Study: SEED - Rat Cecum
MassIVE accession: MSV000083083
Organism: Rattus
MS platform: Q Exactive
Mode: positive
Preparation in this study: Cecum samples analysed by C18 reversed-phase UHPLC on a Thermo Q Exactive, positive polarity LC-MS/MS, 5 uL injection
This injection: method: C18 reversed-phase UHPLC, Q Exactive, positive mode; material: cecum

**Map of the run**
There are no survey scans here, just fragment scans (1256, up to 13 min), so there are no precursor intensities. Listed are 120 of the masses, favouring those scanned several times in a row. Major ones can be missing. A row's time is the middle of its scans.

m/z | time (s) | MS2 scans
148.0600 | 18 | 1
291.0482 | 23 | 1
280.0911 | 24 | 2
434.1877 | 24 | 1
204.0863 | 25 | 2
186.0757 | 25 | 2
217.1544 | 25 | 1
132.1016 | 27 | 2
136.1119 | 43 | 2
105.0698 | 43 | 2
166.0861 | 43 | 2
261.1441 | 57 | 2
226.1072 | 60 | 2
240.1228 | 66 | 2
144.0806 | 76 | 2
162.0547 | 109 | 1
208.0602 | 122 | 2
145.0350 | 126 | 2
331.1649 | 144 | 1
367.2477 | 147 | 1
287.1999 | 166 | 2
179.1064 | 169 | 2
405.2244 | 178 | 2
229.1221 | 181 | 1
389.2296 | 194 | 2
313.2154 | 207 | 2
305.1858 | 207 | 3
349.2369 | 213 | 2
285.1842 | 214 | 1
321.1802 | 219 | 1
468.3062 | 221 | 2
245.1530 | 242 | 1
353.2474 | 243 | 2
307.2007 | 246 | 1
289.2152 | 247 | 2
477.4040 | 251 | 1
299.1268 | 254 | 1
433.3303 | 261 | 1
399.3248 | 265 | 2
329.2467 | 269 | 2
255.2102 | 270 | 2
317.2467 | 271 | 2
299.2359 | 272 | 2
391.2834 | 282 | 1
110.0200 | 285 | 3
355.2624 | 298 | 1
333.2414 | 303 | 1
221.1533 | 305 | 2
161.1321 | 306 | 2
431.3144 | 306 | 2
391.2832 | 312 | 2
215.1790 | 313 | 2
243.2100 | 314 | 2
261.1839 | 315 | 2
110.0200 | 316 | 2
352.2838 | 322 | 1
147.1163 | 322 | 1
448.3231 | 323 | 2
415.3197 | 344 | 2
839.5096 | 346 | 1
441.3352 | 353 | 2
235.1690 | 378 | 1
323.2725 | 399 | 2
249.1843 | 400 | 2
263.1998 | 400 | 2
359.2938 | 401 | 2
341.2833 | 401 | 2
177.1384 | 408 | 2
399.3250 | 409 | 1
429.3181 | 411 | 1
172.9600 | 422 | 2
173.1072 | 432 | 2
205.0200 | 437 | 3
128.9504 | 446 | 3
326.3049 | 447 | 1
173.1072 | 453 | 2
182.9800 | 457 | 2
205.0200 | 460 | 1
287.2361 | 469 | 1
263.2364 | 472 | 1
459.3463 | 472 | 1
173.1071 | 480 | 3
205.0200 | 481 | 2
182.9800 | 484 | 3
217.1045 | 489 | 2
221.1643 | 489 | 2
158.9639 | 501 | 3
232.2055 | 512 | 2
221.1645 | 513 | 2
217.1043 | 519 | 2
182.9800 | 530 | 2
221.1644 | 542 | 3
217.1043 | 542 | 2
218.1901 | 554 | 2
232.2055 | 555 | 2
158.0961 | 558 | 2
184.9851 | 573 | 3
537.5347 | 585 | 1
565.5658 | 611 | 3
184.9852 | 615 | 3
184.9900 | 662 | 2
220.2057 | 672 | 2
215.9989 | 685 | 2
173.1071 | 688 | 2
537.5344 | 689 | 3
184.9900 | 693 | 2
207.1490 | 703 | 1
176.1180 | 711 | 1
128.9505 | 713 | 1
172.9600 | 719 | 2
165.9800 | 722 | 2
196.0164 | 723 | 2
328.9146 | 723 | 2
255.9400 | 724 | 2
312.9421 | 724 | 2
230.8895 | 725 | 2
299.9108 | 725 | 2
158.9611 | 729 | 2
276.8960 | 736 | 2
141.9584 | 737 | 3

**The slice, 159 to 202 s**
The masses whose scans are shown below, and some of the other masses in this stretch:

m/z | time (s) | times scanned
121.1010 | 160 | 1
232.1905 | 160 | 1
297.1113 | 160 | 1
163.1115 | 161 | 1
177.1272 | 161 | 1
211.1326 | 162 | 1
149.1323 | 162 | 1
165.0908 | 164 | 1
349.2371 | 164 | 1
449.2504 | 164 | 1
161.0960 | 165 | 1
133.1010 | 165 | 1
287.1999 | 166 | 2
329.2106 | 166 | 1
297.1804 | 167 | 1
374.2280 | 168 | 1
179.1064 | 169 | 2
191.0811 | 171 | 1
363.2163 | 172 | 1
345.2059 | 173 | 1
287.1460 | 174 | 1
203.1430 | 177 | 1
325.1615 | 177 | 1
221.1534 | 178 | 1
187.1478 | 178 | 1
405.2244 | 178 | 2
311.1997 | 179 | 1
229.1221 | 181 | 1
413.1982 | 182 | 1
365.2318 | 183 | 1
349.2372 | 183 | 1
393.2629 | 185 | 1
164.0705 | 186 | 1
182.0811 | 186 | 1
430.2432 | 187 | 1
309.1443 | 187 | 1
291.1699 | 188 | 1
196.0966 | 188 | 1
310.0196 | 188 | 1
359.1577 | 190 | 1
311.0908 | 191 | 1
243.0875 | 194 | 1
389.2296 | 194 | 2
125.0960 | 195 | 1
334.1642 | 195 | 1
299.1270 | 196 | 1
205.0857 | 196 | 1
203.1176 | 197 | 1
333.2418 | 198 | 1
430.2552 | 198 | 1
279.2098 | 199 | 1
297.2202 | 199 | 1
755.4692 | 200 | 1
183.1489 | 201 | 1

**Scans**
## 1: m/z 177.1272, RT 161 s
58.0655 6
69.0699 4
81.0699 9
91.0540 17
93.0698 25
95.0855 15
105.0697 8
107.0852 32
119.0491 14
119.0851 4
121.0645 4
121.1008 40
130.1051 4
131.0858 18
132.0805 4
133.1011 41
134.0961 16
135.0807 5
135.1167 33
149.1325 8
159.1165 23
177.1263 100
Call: Ion formula C12H17O+; adduct and structure open.
Peaks: m/z 177.1263 C12H17O+ precursor | m/z 159.1165 C12H15+ (H2O lost) | m/z 149.1325 C11H17+ (CO lost) | m/z 135.1167 C10H15+ (C2H2O lost) | m/z 135.0807 C9H11O+ (C3H6 lost) | m/z 133.1011 C10H13+ (C2H4O lost) | m/z 131.0858 C10H11+ (C2H6O lost) | m/z 121.1008 C9H13+ (C3H4O lost) | m/z 121.0645 C8H9O+ (C4H8 lost) | m/z 119.0851 C9H11+ (C3H6O lost) | m/z 119.0491 C8H7O+ (C4H10 lost) | m/z 107.0852 C8H11+ (C4H6O lost) | m/z 105.0697 C8H9+ (C4H8O lost) | m/z 95.0855 C7H11+ (C5H6O lost) | m/z 93.0698 C7H9+ (C5H8O lost) | m/z 91.0540 C7H7+ (C5H10O lost) | m/z 81.0699 C6H9+ (C6H8O lost) | m/z 69.0699 C5H9+

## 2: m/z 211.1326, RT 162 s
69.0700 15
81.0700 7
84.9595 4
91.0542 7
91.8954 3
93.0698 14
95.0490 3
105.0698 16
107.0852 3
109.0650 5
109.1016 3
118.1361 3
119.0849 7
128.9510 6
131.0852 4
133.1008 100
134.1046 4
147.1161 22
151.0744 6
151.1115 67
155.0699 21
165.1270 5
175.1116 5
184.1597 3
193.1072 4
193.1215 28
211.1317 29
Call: Putatively Jasmonic acid (C12H18O3, [M+H]+): C1CC(=O)C(CC=CCC)C1CC(=O)O.
Peaks: m/z 211.1317 C12H19O3+ precursor | m/z 193.1215 C12H17O2+ (H2O lost) | m/z 175.1116 C12H15O+ (2 H2O lost) | m/z 165.1270 C11H17O+ (CH2O2 lost) | m/z 155.0699 C8H11O3+ from *CC1C(=O)CCC1CC(=O)O | m/z 151.1115 C10H15O+ from *C1CCC(=O)C1CC=CCC | m/z 151.0744 C9H11O2+ (C3H8O lost) | m/z 147.1161 C11H15+ (CH2O2 + H2O lost) | m/z 133.1008 C10H13+ (C2H6O3 lost) | m/z 131.0852 C10H11+ | m/z 119.0849 C9H11+ (C3H8O3 lost) | m/z 109.0650 C7H9O+ | m/z 107.0852 C8H11+ | m/z 105.0698 C8H9+ | m/z 95.0490 C6H7O+ | m/z 93.0698 C7H9+ | m/z 91.0542 C7H7+ | m/z 81.0700 C6H9+ | m/z 69.0700 C5H9+ from *CC=CCC

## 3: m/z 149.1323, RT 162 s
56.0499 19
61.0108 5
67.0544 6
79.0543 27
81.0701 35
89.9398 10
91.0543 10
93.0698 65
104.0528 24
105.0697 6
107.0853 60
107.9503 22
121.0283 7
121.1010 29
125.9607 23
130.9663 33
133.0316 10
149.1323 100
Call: Ion formula C11H17+; adduct and structure open.
Peaks: m/z 149.1323 C11H17+ precursor | m/z 121.1010 C9H13+ (C2H4 lost) | m/z 107.0853 C8H11+ (C3H6 lost) | m/z 105.0697 C8H9+ (C3H8 lost) | m/z 93.0698 C7H9+ (C4H8 lost) | m/z 91.0543 C7H7+ (C4H10 lost) | m/z 81.0701 C6H9+ (C5H8 lost) | m/z 79.0543 C6H7+ (C5H10 lost) | m/z 67.0544 C5H7+ (C6H10 lost)

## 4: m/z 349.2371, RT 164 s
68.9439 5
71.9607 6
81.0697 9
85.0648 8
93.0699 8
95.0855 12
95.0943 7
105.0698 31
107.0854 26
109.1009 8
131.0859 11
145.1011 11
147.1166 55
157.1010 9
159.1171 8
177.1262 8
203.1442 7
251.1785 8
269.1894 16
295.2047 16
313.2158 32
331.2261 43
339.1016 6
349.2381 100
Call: Ion formula C21H33O4+; adduct and structure open.
Peaks: m/z 349.2381 C21H33O4+ precursor | m/z 331.2261 C21H31O3+ (H2O lost) | m/z 313.2158 C21H29O2+ (2 H2O lost) | m/z 295.2047 C21H27O+ (3 H2O lost) | m/z 269.1894 C19H25O+ | m/z 251.1785 C19H23+ | m/z 177.1262 C12H17O+ | m/z 159.1171 C12H15+ | m/z 157.1010 C12H13+ | m/z 147.1166 C11H15+ | m/z 145.1011 C11H13+ | m/z 131.0859 C10H11+ | m/z 109.1009 C8H13+ | m/z 107.0854 C8H11+ | m/z 105.0698 C8H9+ | m/z 95.0855 C7H11+ | m/z 93.0699 C7H9+ | m/z 85.0648 C5H9O+ | m/z 81.0697 C6H9+
Chance of each structure for C21H32O4 [M+H]+: Alfadolone, CC12CC(=O)C3C(CCC4CC(O)CCC43C)C1CCC2C(=O)CO: 27% | CC(=O)C1(O)CCC2C3CCC4CC(O)CCC4(C)C3C(=O)CC21C: 21% | CC(=O)C1CCC2C3CCC4CC(O)C(O)CC4(C)C3C(=O)CC12C: 12% | CC(=O)C1CCC2C3CC(=O)C4CC(O)C(O)CC4(C)C3CCC12C: 8% | none of these: 32%

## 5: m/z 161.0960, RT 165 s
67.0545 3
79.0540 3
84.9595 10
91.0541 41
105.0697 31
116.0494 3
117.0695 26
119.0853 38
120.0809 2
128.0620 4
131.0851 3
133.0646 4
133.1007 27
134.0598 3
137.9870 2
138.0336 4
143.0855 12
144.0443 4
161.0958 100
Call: Ion formula C11H13O+; adduct and structure open.
Peaks: m/z 161.0958 C11H13O+ precursor | m/z 143.0855 C11H11+ (H2O lost) | m/z 133.1007 C10H13+ (CO lost) | m/z 133.0646 C9H9O+ (C2H4 lost) | m/z 131.0851 C10H11+ (CH2O lost) | m/z 128.0620 C10H8+• | m/z 119.0853 C9H11+ (C2H2O lost) | m/z 117.0695 C9H9+ (C2H4O lost) | m/z 105.0697 C8H9+ (C3H4O lost) | m/z 91.0541 C7H7+ (C4H6O lost) | m/z 79.0540 C6H7+ (C5H6O lost) | m/z 67.0545 C5H7+ (C6H6O lost)

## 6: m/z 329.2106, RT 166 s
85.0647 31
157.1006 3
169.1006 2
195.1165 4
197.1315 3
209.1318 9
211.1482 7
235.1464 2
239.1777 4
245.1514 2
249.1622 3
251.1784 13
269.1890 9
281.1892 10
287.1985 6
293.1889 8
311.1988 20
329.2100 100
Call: Ion formula C21H29O3+; adduct and structure open.
Peaks: m/z 329.2100 C21H29O3+ precursor | m/z 311.1988 C21H27O2+ (H2O lost) | m/z 293.1889 C21H25O+ (2 H2O lost) | m/z 281.1892 C20H25O+ (CH4O2 lost) | m/z 269.1890 C19H25O+ (C2H4O2 lost) | m/z 251.1784 C19H23+ (C2H6O3 lost) | m/z 211.1482 C16H19+ | m/z 209.1318 C16H17+ | m/z 197.1315 C15H17+ | m/z 195.1165 C15H15+ | m/z 169.1006 C13H13+ | m/z 157.1006 C12H13+ | m/z 85.0647 C5H9O+

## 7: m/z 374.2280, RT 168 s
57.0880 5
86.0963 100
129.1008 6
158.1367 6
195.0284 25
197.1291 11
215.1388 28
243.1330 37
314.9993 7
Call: C17H32N3O6+; most likely C17H31N3O6 as [M+H]+. No structure assigned.
Peaks: m/z 243.1330 C11H19N2O4+ | m/z 215.1388 C10H19N2O3+ | m/z 195.0284 C9H7O5+ | m/z 86.0963 C5H12N+

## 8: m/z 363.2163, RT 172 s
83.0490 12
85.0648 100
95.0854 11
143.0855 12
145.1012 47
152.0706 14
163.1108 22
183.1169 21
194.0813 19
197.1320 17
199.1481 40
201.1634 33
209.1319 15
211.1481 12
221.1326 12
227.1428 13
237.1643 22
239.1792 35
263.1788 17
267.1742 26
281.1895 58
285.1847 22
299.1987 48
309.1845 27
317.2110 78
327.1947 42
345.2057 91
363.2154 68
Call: C21H31O5+; most likely C21H30O5 as [M+H]+. No structure assigned.
Peaks: m/z 363.2154 C21H31O5+ precursor | m/z 345.2057 C21H29O4+ (H2O lost) | m/z 327.1947 C21H27O3+ (2 H2O lost) | m/z 317.2110 C20H29O3+ (CH2O2 lost) | m/z 309.1845 C21H25O2+ (3 H2O lost) | m/z 285.1847 C19H25O2+ (C2H6O3 lost) | m/z 281.1895 C20H25O+ | m/z 267.1742 C19H23O+ | m/z 263.1788 C20H23+ | m/z 239.1792 C18H23+ | m/z 237.1643 C18H21+ | m/z 227.1428 C16H19O+ | m/z 211.1481 C16H19+ | m/z 201.1634 C15H21+ | m/z 199.1481 C15H19+ | m/z 197.1320 C15H17+ | m/z 183.1169 C14H15+ | m/z 163.1108 C11H15O+ | m/z 145.1012 C11H13+ | m/z 143.0855 C11H11+ | m/z 95.0854 C7H11+ | m/z 85.0648 C5H9O+ | m/z 83.0490 C5H7O+
Chance of each structure for C21H30O5 [M+H]+: 5beta-Dihydroaldosterone, CC12CCC(=O)CC1CCC1C2C(O)CC2(C=O)C(C(=O)CO)CCC12: 10% | CC(=O)C1CCC2C3CCC4CC(=O)CCC4(C)C3C(O)CC12C(=O)O: 5% | none of these: 85%

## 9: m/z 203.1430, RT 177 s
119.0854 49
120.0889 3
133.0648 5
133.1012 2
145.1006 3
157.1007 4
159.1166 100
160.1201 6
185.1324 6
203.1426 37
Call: Ion formula C14H19O+; adduct and structure open.
Peaks: m/z 203.1426 C14H19O+ precursor | m/z 185.1324 C14H17+ (H2O lost) | m/z 159.1166 C12H15+ (C2H4O lost) | m/z 133.0648 C9H9O+ (C5H10 lost) | m/z 119.0854 C9H11+ (C5H8O lost)

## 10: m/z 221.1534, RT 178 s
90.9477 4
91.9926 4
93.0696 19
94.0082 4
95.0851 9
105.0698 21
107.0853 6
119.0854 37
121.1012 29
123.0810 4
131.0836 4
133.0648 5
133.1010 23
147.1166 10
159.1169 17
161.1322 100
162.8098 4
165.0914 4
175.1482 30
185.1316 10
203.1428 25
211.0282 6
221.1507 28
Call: Ion formula C14H21O2+; adduct and structure open.
Peaks: m/z 221.1507 C14H21O2+ precursor | m/z 203.1428 C14H19O+ (H2O lost) | m/z 185.1316 C14H17+ (2 H2O lost) | m/z 175.1482 C13H19+ (CH2O2 lost) | m/z 165.0914 C10H13O2+ (C4H8 lost) | m/z 161.1322 C12H17+ (C2H4O2 lost) | m/z 159.1169 C12H15+ (C2H6O2 lost) | m/z 147.1166 C11H15+ (C3H6O2 lost) | m/z 133.1010 C10H13+ (C4H8O2 lost) | m/z 133.0648 C9H9O+ (C5H12O lost) | m/z 123.0810 C8H11O+ (C6H10O lost) | m/z 121.1012 C9H13+ | m/z 119.0854 C9H11+ | m/z 107.0853 C8H11+ | m/z 105.0698 C8H9+ | m/z 95.0851 C7H11+ | m/z 93.0696 C7H9+

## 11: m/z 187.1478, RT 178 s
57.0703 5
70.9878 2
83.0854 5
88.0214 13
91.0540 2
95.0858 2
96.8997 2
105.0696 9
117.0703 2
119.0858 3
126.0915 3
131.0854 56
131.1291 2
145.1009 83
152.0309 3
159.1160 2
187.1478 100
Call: Ion formula C14H19+; adduct and structure open.
Peaks: m/z 187.1478 C14H19+ precursor | m/z 145.1009 C11H13+ (C3H6 lost) | m/z 131.0854 C10H11+ (C4H8 lost) | m/z 105.0696 C8H9+ (C6H10 lost) | m/z 83.0854 C6H11+ | m/z 57.0703 C4H9+

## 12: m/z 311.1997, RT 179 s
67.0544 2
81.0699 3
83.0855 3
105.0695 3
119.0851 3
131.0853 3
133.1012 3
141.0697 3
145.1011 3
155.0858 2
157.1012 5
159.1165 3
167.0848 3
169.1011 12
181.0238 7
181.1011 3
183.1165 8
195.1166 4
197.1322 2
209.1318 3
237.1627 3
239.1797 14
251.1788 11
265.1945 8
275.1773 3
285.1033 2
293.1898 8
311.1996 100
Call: Ion formula C21H27O2+; adduct and structure open.
Peaks: m/z 311.1996 C21H27O2+ precursor | m/z 293.1898 C21H25O+ (H2O lost) | m/z 265.1945 C20H25+ (CH2O2 lost) | m/z 251.1788 C19H23+ (C2H4O2 lost) | m/z 239.1797 C18H23+ (C3H4O2 lost) | m/z 237.1627 C18H21+ (C3H6O2 lost) | m/z 209.1318 C16H17+ | m/z 197.1322 C15H17+ | m/z 195.1166 C15H15+ | m/z 183.1165 C14H15+ | m/z 181.1011 C14H13+ | m/z 169.1011 C13H13+ | m/z 167.0848 C13H11+ | m/z 159.1165 C12H15+ | m/z 157.1012 C12H13+ | m/z 155.0858 C12H11+ | m/z 145.1011 C11H13+ | m/z 141.0697 C11H9+ | m/z 133.1012 C10H13+ | m/z 131.0853 C10H11+ | m/z 119.0851 C9H11+ | m/z 105.0695 C8H9+ | m/z 83.0855 C6H11+ | m/z 81.0699 C6H9+ | m/z 67.0544 C5H7+

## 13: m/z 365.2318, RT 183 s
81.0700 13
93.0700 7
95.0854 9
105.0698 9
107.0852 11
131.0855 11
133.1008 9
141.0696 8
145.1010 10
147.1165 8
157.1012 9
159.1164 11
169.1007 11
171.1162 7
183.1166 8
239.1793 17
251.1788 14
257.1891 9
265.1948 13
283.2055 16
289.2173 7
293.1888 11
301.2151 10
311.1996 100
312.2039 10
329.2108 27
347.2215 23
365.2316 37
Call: Level 3: related to the [M+H]+ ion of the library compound, CC(CCC(=O)O)C1CCC2C3C(=O)C(O)C4CC(O)CCC4(C)C3CCC12C, with -C3H6 (-42.0470 Da). Likely C21H32O5, observed as [M+H]+. Treat the relationship as a lead only.
Peaks: m/z 365.2316 C21H33O5+ precursor | m/z 347.2215 C21H31O4+ (H2O lost) | m/z 329.2108 C21H29O3+ (2 H2O lost) | m/z 311.1996 C21H27O2+ (3 H2O lost) | m/z 301.2151 C20H29O2+ (CH2O2 + H2O lost) | m/z 293.1888 C21H25O+ | m/z 283.2055 C20H27O+ | m/z 265.1948 C20H25+ | m/z 251.1788 C19H23+ | m/z 239.1793 C18H23+ | m/z 183.1166 C14H15+ | m/z 171.1162 C13H15+ | m/z 169.1007 C13H13+ | m/z 159.1164 C12H15+ | m/z 157.1012 C12H13+ | m/z 147.1165 C11H15+ | m/z 145.1010 C11H13+ | m/z 141.0696 C11H9+ | m/z 133.1008 C10H13+ | m/z 131.0855 C10H11+ | m/z 107.0852 C8H11+ | m/z 105.0698 C8H9+ | m/z 95.0854 C7H11+ | m/z 93.0700 C7H9+ | m/z 81.0700 C6H9+

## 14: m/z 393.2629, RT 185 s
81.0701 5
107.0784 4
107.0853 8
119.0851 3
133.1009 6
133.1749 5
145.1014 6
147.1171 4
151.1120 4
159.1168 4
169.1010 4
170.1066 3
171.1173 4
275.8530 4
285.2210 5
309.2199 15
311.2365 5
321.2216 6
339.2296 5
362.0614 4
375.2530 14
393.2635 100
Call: Ion formula C23H37O5+; adduct and structure open.
Peaks: m/z 393.2635 C23H37O5+ precursor | m/z 375.2530 C23H35O4+ (H2O lost) | m/z 321.2216 C23H29O+ | m/z 311.2365 C22H31O+ | m/z 309.2199 C22H29O+ | m/z 285.2210 C20H29O+ | m/z 171.1173 C13H15+ | m/z 169.1010 C13H13+ | m/z 159.1168 C12H15+ | m/z 151.1120 C10H15O+ | m/z 147.1171 C11H15+ | m/z 145.1014 C11H13+ | m/z 133.1009 C10H13+ | m/z 119.0851 C9H11+ | m/z 107.0853 C8H11+ | m/z 81.0701 C6H9+

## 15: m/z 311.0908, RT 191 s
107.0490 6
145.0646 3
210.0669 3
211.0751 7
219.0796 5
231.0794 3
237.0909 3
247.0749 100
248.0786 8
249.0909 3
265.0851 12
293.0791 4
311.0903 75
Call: Ion formula C18H15O5+; adduct and structure open.
Peaks: m/z 311.0903 C18H15O5+ precursor | m/z 265.0851 C17H13O3+ (CH2O2 lost) | m/z 247.0749 C17H11O2+ (CH2O2 + H2O lost) | m/z 219.0796 C16H11O+ (C2H4O4 lost) | m/z 211.0751 C14H11O2+ | m/z 107.0490 C7H7O+

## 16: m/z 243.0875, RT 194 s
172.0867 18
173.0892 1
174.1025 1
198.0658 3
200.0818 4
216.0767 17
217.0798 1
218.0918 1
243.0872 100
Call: [M+H]+ of C12H10N4O2: lumichrome, Cc1cc2nc3[nH]c(=O)[nH]c(=O)c3nc2cc1C.
Peaks: m/z 243.0872 C12H11N4O2+ precursor | m/z 216.0767 C11H10N3O2+ (HCN lost) | m/z 200.0818 C11H10N3O+ (HNCO lost) | m/z 198.0658 C11H8N3O+ (CH3NO lost) | m/z 172.0867 C10H10N3+ (C2HNO2 lost)
Chance of each structure for C12H10N4O2 [M+H]+: lumichrome, Cc1cc2nc3[nH]c(=O)[nH]c(=O)c3nc2cc1C: 95% | none of these: 5%

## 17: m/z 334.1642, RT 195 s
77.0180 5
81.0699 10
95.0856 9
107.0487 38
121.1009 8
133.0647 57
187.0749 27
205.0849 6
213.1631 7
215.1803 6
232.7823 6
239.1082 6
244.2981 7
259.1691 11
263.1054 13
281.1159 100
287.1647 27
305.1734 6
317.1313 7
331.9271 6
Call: C18H24NO5+; most likely C18H20O5 as [M+NH4]+. No structure assigned.
Peaks: m/z 281.1159 C18H17O3+ (2 H2O + NH3 lost) | m/z 263.1054 C18H15O2+ | m/z 259.1691 C17H23O2+ (CHNO3 lost) | m/z 213.1631 C16H21+ | m/z 205.0849 C12H13O3+ | m/z 187.0749 C12H11O2+ | m/z 133.0647 C9H9O+ | m/z 121.1009 C9H13+ | m/z 107.0487 C7H7O+ | m/z 95.0856 C7H11+ | m/z 81.0699 C6H9+
Chance of each structure for C18H20O5 [M+NH4]+: O=C(O)C(Cc1cccc(O)c1)C(CO)Cc1cccc(O)c1 (in silico): 20% | none of these: 80%

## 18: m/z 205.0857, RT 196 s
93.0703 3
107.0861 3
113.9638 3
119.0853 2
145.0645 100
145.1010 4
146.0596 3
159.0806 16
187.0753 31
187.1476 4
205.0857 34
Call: Ion formula C12H13O3+; adduct and structure open.
Peaks: m/z 205.0857 C12H13O3+ precursor | m/z 187.0753 C12H11O2+ (H2O lost) | m/z 159.0806 C11H11O+ (CH2O2 lost) | m/z 145.0645 C10H9O+ (C2H4O2 lost)

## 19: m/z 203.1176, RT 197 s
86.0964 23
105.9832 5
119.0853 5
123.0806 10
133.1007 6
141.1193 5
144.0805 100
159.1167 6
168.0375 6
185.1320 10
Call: C12H15N2O+; most likely C12H14N2O as [M+H]+. No structure assigned.
Peaks: m/z 144.0805 C10H10N+ (C2H5NO lost) | m/z 133.1007 C10H13+ (C2H2N2O lost) | m/z 123.0806 C8H11O+ (C4H4N2 lost) | m/z 119.0853 C9H11+ (C3H4N2O lost)
Chance of each structure for C12H14N2O [M+H]+: N-Acetyltryptamine, CC(=O)NCCc1c[nH]c2ccccc12: 19% | none of these: 81%

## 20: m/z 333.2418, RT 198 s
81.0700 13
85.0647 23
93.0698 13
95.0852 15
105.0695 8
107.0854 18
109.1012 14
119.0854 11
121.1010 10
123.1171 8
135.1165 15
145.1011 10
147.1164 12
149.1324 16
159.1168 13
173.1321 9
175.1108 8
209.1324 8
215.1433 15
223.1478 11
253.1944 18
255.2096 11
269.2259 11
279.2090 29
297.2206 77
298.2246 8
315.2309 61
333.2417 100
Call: [M+H]+ of C21H32O3; probably Alfaxalone, CC(=O)C1CCC2C3CCC4CC(O)CCC4(C)C3C(=O)CC12C or a near isomer. Class: Steroids and steroid derivatives.
Peaks: m/z 333.2417 C21H33O3+ precursor | m/z 315.2309 C21H31O2+ (H2O lost) | m/z 297.2206 C21H29O+ (2 H2O lost) | m/z 269.2259 C20H29+ (CH2O2 + H2O lost) | m/z 255.2096 C19H27+ (C2H6O3 lost) | m/z 253.1944 C19H25+ | m/z 215.1433 C15H19O+ | m/z 175.1108 C12H15O+ | m/z 173.1321 C13H17+ | m/z 159.1168 C12H15+ | m/z 149.1324 C11H17+ | m/z 147.1164 C11H15+ | m/z 145.1011 C11H13+ | m/z 135.1165 C10H15+ | m/z 123.1171 C9H15+ | m/z 121.1010 C9H13+ | m/z 119.0854 C9H11+ | m/z 109.1012 C8H13+ | m/z 107.0854 C8H11+ | m/z 105.0695 C8H9+ | m/z 95.0852 C7H11+ | m/z 93.0698 C7H9+ | m/z 85.0647 C5H9O+ | m/z 81.0700 C6H9+
Chance of each structure for C21H32O3 [M+H]+: Alfaxalone, CC(=O)C1CCC2C3CCC4CC(O)CCC4(C)C3C(=O)CC12C: 47% | CC(=O)C1CCC2C3CCC4CC(O)CCC4(C)C3C3OC3C12C: 7% | CC(=O)C1CCC2C3CCC4CC(O)CCC4(C)C34OC4CC12C: 5% | CC1OC2C(=O)C3C(CCC4CC(O)CCC43C)C3CCC1C23C: 5% | CC(=O)C1CCC2C3CCC4CCC(O)CC4(C)C3C(=O)CC12C: 5% | none of these: 31%

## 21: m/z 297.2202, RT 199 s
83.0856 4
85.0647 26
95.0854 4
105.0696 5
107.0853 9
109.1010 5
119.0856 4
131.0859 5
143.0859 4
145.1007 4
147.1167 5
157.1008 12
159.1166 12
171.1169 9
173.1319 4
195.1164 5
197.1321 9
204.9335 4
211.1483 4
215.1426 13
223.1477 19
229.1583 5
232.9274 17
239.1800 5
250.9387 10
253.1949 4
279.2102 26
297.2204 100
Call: Comes out with scan 20, and the two masses fit one molecule, C21H32O3, as [M+H]+ there and [M+H-2H2O]+ here. That would make the ion C21H29O+.
Peaks: m/z 297.2204 C21H29O+ precursor | m/z 279.2102 C21H27+ (H2O lost) | m/z 253.1949 C19H25+ (C2H4O lost) | m/z 229.1583 C16H21O+ (C5H8 lost) | m/z 223.1477 C17H19+ (C4H10O lost) | m/z 215.1426 C15H19O+ (C6H10 lost) | m/z 211.1483 C16H19+ (C5H10O lost) | m/z 197.1321 C15H17+ | m/z 195.1164 C15H15+ | m/z 173.1319 C13H17+ | m/z 171.1169 C13H15+ | m/z 159.1166 C12H15+ | m/z 157.1008 C12H13+ | m/z 147.1167 C11H15+ | m/z 145.1007 C11H13+ | m/z 143.0859 C11H11+ | m/z 131.0859 C10H11+ | m/z 119.0856 C9H11+ | m/z 109.1010 C8H13+ | m/z 107.0853 C8H11+ | m/z 105.0696 C8H9+ | m/z 95.0854 C7H11+ | m/z 85.0647 C5H9O+ | m/z 83.0856 C6H11+

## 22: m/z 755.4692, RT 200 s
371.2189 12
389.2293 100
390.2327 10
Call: Ion formula C42H68NaO10+; adduct and structure open.
Peaks: m/z 389.2293 C21H34NaO5+ | m/z 371.2189 C21H32NaO4+

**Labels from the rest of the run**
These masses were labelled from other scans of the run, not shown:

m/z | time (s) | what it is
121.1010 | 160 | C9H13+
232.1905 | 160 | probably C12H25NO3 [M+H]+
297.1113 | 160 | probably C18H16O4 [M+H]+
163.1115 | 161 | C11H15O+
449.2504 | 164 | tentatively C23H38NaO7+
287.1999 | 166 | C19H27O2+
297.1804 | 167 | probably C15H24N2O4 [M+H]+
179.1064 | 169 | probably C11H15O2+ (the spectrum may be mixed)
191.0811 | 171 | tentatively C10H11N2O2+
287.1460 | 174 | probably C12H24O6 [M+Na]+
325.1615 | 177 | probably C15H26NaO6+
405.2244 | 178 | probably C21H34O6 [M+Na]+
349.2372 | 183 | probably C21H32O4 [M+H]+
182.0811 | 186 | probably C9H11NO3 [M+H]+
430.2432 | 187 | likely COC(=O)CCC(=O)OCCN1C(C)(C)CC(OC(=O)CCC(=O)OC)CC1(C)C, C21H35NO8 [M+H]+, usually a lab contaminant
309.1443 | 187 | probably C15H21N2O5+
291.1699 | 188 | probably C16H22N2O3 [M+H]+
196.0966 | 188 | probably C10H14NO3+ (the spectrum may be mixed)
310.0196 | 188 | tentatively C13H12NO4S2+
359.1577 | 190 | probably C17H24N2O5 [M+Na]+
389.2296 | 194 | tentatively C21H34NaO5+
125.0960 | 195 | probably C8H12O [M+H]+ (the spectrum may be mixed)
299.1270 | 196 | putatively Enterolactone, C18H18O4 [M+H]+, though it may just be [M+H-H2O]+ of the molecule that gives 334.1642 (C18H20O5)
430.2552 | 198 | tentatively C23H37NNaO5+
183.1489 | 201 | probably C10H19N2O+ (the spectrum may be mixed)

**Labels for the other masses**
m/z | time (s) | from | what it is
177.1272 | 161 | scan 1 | C12H17O+
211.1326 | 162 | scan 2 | putatively Jasmonic acid, C12H18O3 [M+H]+
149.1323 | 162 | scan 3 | C11H17+
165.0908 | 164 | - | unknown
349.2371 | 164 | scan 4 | C21H33O4+
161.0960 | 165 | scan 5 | C11H13O+
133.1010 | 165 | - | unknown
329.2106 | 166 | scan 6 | C21H29O3+
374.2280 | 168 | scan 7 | probably C17H31N3O6 [M+H]+
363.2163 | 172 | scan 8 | probably C21H30O5 [M+H]+
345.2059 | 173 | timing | probably [M+H-H2O]+ of the molecule that gives 363.2163 (C21H30O5)
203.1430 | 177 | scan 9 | C14H19O+
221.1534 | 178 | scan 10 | C14H21O2+
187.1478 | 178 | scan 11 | C14H19+
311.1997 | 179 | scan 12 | C21H27O2+
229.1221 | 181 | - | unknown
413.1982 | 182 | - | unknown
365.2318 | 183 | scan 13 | probably C21H32O5 [M+H]+
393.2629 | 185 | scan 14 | C23H37O5+
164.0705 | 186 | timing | probably [M+H-H2O]+ of the molecule that gives 182.0811 (C9H11NO3)
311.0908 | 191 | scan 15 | C18H15O5+
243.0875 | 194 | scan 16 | lumichrome, C12H10N4O2 [M+H]+
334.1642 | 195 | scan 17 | probably C18H20O5 [M+NH4]+
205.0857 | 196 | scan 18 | C12H13O3+
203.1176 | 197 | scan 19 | probably C12H14N2O [M+H]+
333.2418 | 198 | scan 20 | likely Alfaxalone or an isomer, C21H32O3 [M+H]+
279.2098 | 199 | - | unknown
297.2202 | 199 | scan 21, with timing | probably [M+H-2H2O]+ of the molecule that gives 333.2418 (likely Alfaxalone or an isomer)
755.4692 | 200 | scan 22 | C42H68NaO10+

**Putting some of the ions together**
- At 172 s, 2 masses probably come from one molecule, C21H30O5: 363.2163 [M+H]+ and 345.2059 [M+H-H2O]+.
- At 186 s, 2 masses probably come from one molecule, C9H11NO3: 182.0811 [M+H]+ and 164.0705 [M+H-H2O]+.
- At 198 s, 2 masses probably come from one molecule, likely Alfaxalone or an isomer (C21H32O3): 333.2418 [M+H]+ and 297.2202 [M+H-2H2O]+.